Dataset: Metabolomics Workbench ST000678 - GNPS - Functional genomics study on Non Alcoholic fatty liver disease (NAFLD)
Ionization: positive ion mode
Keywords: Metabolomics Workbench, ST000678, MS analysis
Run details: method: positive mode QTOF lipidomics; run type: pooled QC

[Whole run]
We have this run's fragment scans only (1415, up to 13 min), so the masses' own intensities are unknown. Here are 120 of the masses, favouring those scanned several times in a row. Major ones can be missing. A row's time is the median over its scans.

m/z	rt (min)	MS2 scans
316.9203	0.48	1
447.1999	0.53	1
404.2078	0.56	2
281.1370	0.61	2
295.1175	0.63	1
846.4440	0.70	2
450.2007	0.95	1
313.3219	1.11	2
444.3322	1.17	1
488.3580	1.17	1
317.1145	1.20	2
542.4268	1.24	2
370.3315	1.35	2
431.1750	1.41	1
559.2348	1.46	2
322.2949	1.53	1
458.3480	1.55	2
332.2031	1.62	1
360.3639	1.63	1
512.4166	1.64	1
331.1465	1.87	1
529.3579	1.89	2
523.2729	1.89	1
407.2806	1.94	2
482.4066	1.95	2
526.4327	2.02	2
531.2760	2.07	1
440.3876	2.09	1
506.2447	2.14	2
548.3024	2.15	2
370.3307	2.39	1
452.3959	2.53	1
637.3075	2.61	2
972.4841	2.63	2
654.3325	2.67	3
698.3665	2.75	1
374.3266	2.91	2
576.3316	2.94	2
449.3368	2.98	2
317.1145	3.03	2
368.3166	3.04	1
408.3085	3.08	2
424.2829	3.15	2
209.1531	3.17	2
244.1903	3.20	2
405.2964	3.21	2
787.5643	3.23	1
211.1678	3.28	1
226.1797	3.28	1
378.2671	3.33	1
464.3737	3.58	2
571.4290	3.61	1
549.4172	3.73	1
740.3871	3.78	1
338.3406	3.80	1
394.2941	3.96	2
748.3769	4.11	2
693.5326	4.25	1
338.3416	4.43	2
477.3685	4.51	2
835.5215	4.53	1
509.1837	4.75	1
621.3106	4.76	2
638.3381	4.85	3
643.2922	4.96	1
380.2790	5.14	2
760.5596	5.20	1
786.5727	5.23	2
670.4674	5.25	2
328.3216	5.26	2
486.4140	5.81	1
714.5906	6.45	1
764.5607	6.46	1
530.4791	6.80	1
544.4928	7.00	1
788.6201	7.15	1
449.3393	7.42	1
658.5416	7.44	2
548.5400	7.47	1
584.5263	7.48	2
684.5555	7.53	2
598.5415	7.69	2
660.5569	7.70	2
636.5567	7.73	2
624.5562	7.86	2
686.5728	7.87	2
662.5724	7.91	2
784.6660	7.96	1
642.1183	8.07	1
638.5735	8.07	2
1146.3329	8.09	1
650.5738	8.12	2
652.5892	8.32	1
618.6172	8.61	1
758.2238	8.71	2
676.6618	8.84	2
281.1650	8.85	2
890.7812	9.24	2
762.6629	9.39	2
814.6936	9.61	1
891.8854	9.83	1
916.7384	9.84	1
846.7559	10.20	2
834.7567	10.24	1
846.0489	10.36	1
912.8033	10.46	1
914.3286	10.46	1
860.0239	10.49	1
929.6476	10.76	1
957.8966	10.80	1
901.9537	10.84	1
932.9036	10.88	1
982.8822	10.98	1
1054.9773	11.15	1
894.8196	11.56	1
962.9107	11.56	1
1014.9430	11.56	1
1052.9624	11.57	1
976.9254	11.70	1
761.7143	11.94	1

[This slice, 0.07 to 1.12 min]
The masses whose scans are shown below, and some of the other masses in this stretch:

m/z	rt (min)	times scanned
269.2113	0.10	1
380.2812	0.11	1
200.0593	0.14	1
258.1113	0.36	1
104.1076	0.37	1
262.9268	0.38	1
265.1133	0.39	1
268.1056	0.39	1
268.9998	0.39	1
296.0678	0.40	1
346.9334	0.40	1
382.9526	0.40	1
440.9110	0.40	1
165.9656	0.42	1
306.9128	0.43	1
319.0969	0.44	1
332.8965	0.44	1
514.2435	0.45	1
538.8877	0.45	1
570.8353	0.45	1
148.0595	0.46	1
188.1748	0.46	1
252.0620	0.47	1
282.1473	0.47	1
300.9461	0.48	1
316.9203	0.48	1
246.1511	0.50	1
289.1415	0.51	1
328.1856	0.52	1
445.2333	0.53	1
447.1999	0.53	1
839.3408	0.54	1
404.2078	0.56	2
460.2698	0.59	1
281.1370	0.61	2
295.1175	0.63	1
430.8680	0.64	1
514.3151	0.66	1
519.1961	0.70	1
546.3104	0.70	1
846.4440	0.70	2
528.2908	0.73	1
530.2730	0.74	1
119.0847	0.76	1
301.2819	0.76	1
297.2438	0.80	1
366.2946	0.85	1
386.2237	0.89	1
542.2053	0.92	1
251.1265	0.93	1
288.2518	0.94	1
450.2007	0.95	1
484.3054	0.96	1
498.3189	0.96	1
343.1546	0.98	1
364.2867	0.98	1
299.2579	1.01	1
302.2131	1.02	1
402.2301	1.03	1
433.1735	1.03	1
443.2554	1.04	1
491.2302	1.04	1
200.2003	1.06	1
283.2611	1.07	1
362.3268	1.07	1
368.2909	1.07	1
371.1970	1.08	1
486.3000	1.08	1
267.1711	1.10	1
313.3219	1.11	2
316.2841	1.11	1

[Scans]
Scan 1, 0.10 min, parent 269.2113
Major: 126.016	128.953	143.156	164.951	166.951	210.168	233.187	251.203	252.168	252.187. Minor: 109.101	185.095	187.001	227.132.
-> Fragments with one fitting formula: 109.101 C8H13+.

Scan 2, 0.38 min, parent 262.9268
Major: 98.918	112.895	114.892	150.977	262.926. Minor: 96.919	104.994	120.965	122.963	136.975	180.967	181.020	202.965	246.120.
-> Reads as inorganic or metal-containing ion. Confidence 0.80.

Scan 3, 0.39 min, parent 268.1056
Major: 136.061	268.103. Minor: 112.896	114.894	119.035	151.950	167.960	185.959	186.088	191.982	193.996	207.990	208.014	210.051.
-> [M+H]+ of C10H13N5O4; a weak lead is Adenosine, Nc1ncnc2c1ncn2C1OC(CO)C(O)C1O or something close to it. A better scan would help confirm this. Confidence 0.56.
Peaks:
  136.061 = C5H6N5+
  268.103 = C10H14N5O4+ (precursor)
Possible structures for C10H13N5O4 [M+H]+ (probability):
  Adenosine, Nc1ncnc2c1ncn2C1OC(CO)C(O)C1O (0.26)
  5-[(6-aminopurin-9-yl)methyl]oxolane-2,3,4-triol, Nc1ncnc2c1ncn2CC1OC(O)C(O)C1O (0.03)
  4-(6-aminopurin-9-yl)-2-(hydroxymethyl)oxolane-3,4-diol, Nc1ncnc2c1ncn2C1(O)COC(CO)C1O (0.03)
  other (0.68)

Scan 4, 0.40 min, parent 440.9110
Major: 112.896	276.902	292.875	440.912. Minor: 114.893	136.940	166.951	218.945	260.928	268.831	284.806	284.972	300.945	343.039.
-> Reads as inorganic or metal-containing ion. Confidence 0.80.

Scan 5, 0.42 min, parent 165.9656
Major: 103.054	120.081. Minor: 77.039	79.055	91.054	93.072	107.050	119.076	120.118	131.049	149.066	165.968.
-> Not annotated.

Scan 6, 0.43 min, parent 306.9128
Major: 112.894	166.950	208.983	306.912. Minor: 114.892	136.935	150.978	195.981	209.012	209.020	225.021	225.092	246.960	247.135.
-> Reads as inorganic or metal-containing ion. A better scan would help confirm this. Confidence 0.59.

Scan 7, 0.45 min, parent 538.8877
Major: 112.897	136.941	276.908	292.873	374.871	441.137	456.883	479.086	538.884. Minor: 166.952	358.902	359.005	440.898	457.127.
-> Reads as inorganic or metal-containing ion. Confidence 0.65.

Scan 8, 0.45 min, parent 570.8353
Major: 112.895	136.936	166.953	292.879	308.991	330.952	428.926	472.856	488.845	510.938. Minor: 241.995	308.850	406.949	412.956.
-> Reads as inorganic or metal-containing ion. Confidence 0.65.

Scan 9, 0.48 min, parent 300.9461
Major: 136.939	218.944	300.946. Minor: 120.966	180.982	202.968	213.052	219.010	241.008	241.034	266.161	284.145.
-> Reads as inorganic or metal-containing ion. Confidence 0.80.

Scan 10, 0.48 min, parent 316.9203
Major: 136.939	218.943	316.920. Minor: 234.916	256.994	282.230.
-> Probably not a sample metabolite as such: salt cluster ion, C4H9O8PNaK2+. Confidence 0.97.

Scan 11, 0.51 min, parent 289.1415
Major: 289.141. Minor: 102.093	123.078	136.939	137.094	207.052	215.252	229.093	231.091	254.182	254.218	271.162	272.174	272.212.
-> Unknown.

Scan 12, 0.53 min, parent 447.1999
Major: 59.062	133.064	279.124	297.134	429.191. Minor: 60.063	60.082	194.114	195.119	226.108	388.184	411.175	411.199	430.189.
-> Likely formula C24H30O8 ([M+H]+, ion C24H31O8+). Confidence 0.89.
Peaks:
  133.064 = C9H9O+
  279.124 = C15H19O5+
  297.134 = C15H21O6+
  429.191 = C24H29O7+

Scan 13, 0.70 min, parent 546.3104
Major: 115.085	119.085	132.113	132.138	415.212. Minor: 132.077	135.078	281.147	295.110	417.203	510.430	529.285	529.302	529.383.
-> Fragments with one fitting formula: 132.138 C7H18NO+, 132.113 C5H14N3O+, 119.085 C9H11+.

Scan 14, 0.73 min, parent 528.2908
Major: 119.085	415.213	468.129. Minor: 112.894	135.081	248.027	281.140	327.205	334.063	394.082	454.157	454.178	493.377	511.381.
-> Fragments with one fitting formula: 135.081 C9H11O+, 119.085 C9H11+.

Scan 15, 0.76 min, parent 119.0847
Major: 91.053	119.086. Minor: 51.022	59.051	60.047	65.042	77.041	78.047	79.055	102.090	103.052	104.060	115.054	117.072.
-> Neutral losses: C2H4 to 91.053. Fragments with one fitting formula: 91.053 C7H7+, 79.055 C6H7+. Often a marker: 91.053 (benzyl or tropylium); isomers are possible.

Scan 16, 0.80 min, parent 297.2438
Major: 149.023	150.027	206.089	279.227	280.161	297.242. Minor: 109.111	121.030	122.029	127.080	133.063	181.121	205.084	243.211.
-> Best ion formula, uncertain: C18H33O3+. A better scan would help confirm this. Much of the strong signal is not assigned to this ion.

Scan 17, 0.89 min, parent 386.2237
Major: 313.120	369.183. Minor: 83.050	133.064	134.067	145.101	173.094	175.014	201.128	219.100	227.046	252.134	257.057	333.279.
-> Tentative formulas, best first: C25H28N3O+, score 0.79. The first would be C25H27N3O as [M+H]+. Fragments with one fitting formula: 83.050 C5H7O+.

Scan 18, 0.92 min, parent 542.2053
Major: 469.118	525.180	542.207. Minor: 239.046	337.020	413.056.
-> Tentative formulas, best first: C34H28N3O4+, score 0.18.

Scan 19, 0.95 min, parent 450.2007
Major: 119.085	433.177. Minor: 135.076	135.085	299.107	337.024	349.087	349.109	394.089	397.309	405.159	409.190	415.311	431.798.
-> Tentative formulas, best first: C25H28N3O5+, score 0.30. Fragments with one fitting formula: 119.085 C9H11+.

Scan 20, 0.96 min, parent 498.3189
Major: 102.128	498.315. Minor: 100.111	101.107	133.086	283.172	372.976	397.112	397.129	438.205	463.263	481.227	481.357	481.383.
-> Fragments with one fitting formula: 133.086 C6H13O3+, 102.128 C6H16N+, 101.107 C5H13N2+, 100.111 C6H14N+.

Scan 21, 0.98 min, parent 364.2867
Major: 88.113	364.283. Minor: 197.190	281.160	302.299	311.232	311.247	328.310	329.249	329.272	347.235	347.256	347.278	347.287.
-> Best ion formula, uncertain: C22H38NO3+. Confidence 0.55.
Peaks:
  88.113 = C5H14N+
  197.190 = C13H25O+
  347.256 = C22H35O3+
  364.283 = C22H38NO3+ (precursor)

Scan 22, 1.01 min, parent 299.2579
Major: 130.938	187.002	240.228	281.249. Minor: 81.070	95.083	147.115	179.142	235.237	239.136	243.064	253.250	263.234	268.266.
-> Ion formula C18H35O3+; adduct and structure open. A better scan would help confirm this.

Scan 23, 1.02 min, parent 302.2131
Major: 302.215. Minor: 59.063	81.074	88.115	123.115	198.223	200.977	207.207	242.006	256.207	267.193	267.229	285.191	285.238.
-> Neutral losses: CH2O2 to 256.207.

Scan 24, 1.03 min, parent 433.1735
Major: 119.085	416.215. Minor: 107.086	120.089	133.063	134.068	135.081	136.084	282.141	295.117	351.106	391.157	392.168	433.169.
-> Fragments with one fitting formula: 135.081 C9H11O+, 119.085 C9H11+.

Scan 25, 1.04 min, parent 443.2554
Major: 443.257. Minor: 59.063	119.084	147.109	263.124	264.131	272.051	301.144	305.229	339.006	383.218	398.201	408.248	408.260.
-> Unknown.

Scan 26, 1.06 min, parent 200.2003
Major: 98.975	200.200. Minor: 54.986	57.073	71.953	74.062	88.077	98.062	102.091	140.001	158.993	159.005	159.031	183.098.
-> Best ion formula, uncertain: C12H26NO+. The call may need more than this one scan.

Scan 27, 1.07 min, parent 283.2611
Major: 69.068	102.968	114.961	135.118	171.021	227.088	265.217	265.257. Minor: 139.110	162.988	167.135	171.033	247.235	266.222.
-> No confident match or formula.

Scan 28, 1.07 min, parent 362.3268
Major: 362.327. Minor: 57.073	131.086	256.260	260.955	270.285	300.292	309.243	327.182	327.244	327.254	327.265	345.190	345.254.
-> Best ion formula, uncertain: C20H44NO4+. A better scan would help confirm this.

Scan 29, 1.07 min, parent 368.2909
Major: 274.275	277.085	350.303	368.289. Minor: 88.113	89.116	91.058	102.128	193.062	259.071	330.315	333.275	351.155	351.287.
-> Fragments with one fitting formula: 102.128 C6H16N+, 88.113 C5H14N+.

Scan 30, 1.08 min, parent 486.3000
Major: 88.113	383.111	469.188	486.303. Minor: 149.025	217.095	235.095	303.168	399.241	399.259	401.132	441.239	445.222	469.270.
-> Neutral losses: C2H7N to 441.239. Fragments with one fitting formula: 88.113 C5H14N+.

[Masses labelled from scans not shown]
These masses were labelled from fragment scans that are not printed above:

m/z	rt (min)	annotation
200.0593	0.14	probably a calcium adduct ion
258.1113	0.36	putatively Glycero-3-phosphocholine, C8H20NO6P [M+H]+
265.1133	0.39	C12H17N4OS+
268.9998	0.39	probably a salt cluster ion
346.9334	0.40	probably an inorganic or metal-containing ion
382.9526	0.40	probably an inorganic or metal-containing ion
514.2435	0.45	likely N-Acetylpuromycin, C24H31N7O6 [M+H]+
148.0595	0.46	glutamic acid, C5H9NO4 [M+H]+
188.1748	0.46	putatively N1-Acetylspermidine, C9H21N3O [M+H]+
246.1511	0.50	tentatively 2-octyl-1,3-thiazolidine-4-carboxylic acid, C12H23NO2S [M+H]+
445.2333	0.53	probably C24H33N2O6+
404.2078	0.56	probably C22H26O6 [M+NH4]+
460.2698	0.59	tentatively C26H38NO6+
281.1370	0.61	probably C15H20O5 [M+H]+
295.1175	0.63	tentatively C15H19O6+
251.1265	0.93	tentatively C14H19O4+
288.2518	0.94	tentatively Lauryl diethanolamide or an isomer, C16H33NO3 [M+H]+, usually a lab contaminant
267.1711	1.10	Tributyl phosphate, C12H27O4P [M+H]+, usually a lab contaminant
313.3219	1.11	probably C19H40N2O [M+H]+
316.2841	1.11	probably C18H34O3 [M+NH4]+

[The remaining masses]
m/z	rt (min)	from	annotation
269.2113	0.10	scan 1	unassigned
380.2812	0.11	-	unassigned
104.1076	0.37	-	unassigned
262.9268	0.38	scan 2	probably an inorganic or metal-containing ion
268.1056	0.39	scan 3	tentatively Adenosine or an isomer, C10H13N5O4 [M+H]+
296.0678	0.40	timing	probably [M+K]+ of the molecule that gives 258.1113 (putatively Glycero-3-phosphocholine)
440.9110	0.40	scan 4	probably an inorganic or metal-containing ion
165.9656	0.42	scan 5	unassigned
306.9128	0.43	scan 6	probably an inorganic or metal-containing ion
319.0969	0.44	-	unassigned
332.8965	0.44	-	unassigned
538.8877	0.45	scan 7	probably an inorganic or metal-containing ion
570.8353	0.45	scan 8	probably an inorganic or metal-containing ion
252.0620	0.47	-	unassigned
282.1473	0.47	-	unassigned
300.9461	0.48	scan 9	probably an inorganic or metal-containing ion
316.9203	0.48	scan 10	probably a salt cluster ion
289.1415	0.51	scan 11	unassigned
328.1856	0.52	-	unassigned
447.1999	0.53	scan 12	probably C24H30O8 [M+H]+
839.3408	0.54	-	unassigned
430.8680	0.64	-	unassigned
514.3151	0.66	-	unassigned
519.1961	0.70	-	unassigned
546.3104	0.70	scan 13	unassigned
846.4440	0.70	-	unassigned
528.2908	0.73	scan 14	unassigned
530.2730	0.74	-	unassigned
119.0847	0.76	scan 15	unassigned
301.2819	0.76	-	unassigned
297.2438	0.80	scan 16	tentatively C18H33O3+ (the spectrum may be mixed)
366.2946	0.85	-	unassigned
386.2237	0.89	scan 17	unassigned
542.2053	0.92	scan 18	unassigned
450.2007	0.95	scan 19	unassigned
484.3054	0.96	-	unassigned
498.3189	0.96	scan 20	unassigned
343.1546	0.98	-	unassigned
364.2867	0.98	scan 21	tentatively C22H38NO3+
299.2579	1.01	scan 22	probably C18H35O3+
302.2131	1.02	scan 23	unassigned
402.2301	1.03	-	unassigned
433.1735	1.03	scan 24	unassigned
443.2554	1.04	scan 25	unassigned
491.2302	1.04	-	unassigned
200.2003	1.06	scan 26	tentatively C12H26NO+
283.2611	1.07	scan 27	unassigned
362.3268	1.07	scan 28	tentatively C20H44NO4+
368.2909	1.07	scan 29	unassigned
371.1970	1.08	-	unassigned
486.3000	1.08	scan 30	unassigned

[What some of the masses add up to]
- At 0.36 min, 2 masses probably come from one molecule, putatively Glycero-3-phosphocholine (C8H20NO6P): 258.1113 [M+H]+ and 296.0678 [M+K]+.